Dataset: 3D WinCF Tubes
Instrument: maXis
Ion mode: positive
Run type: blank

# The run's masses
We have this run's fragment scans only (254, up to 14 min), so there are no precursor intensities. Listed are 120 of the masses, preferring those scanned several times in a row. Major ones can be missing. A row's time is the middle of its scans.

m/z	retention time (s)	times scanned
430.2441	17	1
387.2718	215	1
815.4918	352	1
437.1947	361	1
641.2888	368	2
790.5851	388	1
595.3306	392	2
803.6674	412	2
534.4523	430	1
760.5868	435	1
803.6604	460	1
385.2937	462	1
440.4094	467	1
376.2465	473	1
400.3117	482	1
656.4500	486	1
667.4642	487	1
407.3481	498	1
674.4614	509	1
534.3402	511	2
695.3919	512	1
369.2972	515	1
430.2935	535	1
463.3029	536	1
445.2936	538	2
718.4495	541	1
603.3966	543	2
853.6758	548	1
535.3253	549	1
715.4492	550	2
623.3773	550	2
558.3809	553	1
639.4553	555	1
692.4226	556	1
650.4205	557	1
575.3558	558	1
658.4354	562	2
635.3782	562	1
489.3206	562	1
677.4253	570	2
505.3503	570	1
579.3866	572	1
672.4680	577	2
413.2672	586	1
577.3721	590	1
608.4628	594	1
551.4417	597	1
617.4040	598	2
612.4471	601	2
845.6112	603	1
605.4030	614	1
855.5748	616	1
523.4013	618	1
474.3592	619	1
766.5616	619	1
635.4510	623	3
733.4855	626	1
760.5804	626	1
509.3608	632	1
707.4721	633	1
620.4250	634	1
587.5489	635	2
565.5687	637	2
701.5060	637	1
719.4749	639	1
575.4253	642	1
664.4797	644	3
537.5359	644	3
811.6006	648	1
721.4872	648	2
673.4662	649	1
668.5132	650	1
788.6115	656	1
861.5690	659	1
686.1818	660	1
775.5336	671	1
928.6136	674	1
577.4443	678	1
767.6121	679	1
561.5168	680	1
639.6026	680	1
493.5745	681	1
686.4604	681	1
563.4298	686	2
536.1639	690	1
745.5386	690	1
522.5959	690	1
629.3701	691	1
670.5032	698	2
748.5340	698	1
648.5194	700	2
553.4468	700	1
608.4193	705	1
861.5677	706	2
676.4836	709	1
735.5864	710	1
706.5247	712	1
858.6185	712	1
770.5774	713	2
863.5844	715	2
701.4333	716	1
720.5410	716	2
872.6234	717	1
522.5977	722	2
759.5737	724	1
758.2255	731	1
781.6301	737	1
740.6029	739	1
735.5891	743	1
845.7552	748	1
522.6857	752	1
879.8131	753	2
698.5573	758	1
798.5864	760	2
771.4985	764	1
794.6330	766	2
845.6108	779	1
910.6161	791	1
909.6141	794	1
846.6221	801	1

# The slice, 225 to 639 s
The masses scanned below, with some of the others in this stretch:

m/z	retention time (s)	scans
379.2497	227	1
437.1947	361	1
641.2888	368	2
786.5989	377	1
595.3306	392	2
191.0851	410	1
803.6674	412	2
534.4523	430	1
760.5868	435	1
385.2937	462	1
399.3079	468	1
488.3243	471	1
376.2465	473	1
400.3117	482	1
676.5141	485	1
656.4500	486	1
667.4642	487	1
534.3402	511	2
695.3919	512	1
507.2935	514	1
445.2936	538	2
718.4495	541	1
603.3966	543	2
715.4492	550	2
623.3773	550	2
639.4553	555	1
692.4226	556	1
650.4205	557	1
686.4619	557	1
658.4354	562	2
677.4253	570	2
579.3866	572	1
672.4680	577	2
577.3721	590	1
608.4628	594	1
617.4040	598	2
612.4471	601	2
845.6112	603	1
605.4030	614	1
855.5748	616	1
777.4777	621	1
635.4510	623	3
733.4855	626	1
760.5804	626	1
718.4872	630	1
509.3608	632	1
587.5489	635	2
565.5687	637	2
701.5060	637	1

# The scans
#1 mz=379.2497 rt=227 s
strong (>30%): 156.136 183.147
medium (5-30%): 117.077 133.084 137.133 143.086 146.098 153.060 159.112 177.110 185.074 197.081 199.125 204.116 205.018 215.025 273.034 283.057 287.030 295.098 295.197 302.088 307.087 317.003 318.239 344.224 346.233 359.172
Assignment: Low-mass fragments fit 143.086 C11H11+, 137.133 C10H17+.

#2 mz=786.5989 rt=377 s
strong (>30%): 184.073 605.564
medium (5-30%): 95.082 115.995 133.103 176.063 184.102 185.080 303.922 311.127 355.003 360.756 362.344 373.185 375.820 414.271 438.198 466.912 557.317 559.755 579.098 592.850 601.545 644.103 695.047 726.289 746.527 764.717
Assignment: Fragments are those of a phosphatidylcholine. Mass fits PC 36:2, C44H84NO8P, as [M+H]+.
Peaks: 184.073 C5H15NO4P+ | 185.080 C9H13O4+ | 362.344 C24H44NO+

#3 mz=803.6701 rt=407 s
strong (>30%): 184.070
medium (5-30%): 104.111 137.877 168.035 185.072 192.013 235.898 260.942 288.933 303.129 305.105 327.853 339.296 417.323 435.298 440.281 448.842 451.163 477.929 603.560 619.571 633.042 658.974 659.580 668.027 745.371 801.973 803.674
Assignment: Best ion formula, uncertain: C45H92N2O7P+. This scan alone may not settle the call.

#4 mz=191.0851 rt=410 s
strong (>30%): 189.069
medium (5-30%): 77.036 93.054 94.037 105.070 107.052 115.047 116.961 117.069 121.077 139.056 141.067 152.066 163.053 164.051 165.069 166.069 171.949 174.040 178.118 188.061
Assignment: Best ion formula, uncertain: C15H11+.

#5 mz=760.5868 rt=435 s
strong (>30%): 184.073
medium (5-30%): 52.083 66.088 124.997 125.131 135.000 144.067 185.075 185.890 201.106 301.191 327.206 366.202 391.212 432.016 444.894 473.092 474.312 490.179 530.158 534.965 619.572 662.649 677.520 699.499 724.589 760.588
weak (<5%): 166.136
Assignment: Ion formula C42H83NO8P+; adduct and structure open. Confidence 1.00.
Peaks: 125.131 C9H17+ | 184.073 C5H15NO4P+ | 301.191 C16H30O3P+ | 327.206 C18H32O3P+ | 619.572 C37H80O4P+ (C5H3NO4 lost) | 760.588 C42H83NO8P+ (precursor)

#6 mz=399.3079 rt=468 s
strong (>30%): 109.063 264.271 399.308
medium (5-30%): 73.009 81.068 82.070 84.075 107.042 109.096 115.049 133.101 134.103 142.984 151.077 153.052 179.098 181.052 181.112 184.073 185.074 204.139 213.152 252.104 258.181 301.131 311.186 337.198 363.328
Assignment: Losses from the precursor: HCl to 363.328. Low-mass fragments fit 133.101 C10H13+, 115.049 C4H7N2O2+.

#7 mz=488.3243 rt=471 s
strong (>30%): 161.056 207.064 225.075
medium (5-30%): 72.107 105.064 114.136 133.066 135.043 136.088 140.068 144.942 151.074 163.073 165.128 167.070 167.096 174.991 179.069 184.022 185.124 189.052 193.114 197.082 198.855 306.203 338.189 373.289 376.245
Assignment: Low-mass fragments fit 105.064 C3H9N2O2+. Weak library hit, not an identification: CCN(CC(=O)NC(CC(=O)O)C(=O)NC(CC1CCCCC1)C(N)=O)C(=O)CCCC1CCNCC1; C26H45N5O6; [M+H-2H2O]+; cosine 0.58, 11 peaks.

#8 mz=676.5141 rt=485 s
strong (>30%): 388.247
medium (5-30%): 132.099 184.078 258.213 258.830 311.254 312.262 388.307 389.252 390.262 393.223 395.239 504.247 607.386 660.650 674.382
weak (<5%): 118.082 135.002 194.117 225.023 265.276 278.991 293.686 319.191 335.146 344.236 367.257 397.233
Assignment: Best ion formula, uncertain: C40H70NO7+. Confidence 0.83.
Peaks: 194.117 C11H16NO2+ | 319.191 C19H27O4+ | 335.146 C18H23O6+ | 344.236 C25H30N+ | 388.247 C23H34NO4+ | 388.307 C21H42NO5+ | 390.262 C23H36NO4+ | 393.223 C22H33O6+ | 395.239 C22H35O6+

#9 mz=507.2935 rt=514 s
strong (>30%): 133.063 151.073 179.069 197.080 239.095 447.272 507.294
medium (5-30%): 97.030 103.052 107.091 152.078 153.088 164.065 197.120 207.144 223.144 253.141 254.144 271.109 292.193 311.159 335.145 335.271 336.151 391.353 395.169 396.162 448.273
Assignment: Losses from the precursor: C2H4O2 to 447.272.

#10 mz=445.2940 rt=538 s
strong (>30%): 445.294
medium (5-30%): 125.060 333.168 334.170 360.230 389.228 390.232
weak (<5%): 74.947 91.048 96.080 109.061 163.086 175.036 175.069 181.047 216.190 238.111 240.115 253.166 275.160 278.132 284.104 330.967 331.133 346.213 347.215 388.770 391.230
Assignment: Losses from the precursor: C4H8 to 389.228.

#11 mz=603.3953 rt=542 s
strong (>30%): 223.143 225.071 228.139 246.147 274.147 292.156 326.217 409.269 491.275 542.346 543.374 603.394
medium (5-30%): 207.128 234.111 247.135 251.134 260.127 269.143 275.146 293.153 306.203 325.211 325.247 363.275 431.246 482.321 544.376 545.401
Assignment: Losses from the precursor: C2H4O2 to 543.374.

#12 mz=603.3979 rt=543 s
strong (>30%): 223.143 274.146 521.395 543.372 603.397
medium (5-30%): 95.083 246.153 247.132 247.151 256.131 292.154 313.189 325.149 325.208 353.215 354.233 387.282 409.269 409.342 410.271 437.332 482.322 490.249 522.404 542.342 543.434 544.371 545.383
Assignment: Losses from the precursor: C2H4O2 to 543.372.

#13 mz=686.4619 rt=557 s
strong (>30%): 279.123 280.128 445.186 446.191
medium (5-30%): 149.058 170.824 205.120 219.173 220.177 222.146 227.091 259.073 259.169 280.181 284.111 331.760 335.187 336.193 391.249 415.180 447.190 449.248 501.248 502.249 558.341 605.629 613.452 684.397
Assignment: Ion formula C40H64NO8+; adduct and structure open. Confidence 0.95.
Peaks: 149.058 C9H9O2+ | 219.173 C15H23O+ | 227.091 C11H15O5+ | 259.073 C18H11O2+ | 259.169 C17H23O2+ | 279.123 C15H19O5+ | 284.111 C13H18NO6+ | 445.186 C24H29O8+ | 449.248 C25H37O7+ | 501.248 C28H37O8+ (C12H27N lost) | 558.341 C32H48NO7+ (C8H16O lost)

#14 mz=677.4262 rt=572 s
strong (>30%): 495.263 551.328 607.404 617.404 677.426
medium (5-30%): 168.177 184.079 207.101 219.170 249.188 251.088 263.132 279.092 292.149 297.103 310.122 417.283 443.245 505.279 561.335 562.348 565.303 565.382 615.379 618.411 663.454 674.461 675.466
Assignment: Losses from the precursor: C2H4O2 to 617.404.

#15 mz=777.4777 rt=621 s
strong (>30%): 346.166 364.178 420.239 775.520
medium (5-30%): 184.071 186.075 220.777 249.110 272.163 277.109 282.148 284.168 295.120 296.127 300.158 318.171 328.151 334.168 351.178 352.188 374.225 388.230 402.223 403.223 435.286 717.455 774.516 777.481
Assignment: Losses from the precursor: C2H4O2 to 717.455.

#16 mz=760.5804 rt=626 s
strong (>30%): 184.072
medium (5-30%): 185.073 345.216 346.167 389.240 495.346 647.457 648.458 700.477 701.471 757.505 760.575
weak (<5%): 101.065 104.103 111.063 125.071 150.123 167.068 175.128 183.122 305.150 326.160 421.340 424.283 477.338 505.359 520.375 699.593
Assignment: Fragments are those of a phosphatidylcholine. Mass fits PC 34:1, C42H82NO8P, as [M+H]+. Sum composition; the individual chains are not resolved.
Peaks: 184.072 C5H15NO4P+ | 345.216 C18H34O4P+ | 421.340 C23H50O4P+ | 424.283 C20H43NO6P+ | 495.346 C25H52O7P+ | 520.375 C27H55NO6P+ | 648.458 C34H67NO8P+ (C8H16 lost) | 760.575 C42H83NO8P+ (precursor)

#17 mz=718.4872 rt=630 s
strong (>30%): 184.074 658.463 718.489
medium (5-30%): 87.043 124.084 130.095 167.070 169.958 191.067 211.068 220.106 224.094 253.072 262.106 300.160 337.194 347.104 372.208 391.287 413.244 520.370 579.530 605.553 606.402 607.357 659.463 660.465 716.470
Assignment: Losses from the precursor: C2H4O2 to 658.463. Low-mass fragments fit 87.043 C4H7O2+.

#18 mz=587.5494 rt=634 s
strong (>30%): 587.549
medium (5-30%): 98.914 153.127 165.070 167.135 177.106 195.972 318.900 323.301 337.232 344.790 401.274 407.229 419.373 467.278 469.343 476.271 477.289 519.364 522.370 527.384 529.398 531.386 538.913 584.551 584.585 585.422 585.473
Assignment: Ion formula C36H72N2NaO2+; adduct and structure open. Another ion of the same compound would help confirm this.

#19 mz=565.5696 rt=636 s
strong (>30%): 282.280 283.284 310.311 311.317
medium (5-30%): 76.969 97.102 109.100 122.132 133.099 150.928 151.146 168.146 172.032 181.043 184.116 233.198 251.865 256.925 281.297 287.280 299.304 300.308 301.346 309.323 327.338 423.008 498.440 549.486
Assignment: Tentatively N-[2-(hexadecanoylamino)ethyl]octadecanamide, CCCCCCCCCCCCCCCCCC(=O)NCCNC(=O)CCCCCCCCCCCCCCC or a related isomer (C36H72N2O2, [M+H]+). This scan alone may not settle the call. Confidence 0.69.
Peaks: 97.102 C7H13+ | 109.100 C8H13+ | 281.297 C18H37N2+ | 282.280 C18H36NO+ | 299.304 C18H39N2O+ | 310.311 C20H40NO+ | 327.338 C20H43N2O+

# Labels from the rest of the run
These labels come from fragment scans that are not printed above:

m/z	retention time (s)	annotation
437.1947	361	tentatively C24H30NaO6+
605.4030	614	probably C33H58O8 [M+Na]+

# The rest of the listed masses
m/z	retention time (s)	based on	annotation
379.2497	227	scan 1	not assigned
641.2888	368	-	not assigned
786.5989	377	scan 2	PC 36:2, C44H84NO8P [M+H]+
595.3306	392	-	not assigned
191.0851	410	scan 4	tentatively C15H11+
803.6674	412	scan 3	tentatively C45H92N2O7P+
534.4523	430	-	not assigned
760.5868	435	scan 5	C42H83NO8P+
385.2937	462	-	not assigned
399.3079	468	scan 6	not assigned
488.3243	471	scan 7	not assigned
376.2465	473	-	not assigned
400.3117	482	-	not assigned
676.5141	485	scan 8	tentatively C40H70NO7+
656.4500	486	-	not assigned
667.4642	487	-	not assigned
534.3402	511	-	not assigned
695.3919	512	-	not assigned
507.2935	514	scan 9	not assigned
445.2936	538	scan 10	not assigned
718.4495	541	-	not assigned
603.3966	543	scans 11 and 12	not assigned
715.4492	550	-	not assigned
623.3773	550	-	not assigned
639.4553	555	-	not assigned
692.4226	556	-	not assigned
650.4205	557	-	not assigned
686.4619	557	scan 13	C40H64NO8+
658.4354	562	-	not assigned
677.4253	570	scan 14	not assigned
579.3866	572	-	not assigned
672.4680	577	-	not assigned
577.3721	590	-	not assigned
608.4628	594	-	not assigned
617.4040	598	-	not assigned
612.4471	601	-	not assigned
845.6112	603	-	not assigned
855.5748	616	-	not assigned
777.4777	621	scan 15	not assigned
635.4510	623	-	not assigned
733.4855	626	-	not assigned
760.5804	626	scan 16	PC 34:1, C42H82NO8P [M+H]+
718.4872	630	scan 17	not assigned
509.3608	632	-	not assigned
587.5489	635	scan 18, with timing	probably [M+Na]+ of the molecule that gives 565.5687 (tentatively N-[2-(hexadecanoylamino)ethyl]octadecanamide or an isomer), usually a lab contaminant
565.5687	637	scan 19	tentatively N-[2-(hexadecanoylamino)ethyl]octadecanamide or an isomer, C36H72N2O2 [M+H]+, usually a lab contaminant
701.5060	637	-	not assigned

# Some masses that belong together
- At 637 s, 2 masses probably come from one molecule, tentatively N-[2-(hexadecanoylamino)ethyl]octadecanamide or an isomer (C36H72N2O2), usually a lab contaminant: 565.5687 [M+H]+ and 587.5489 [M+Na]+.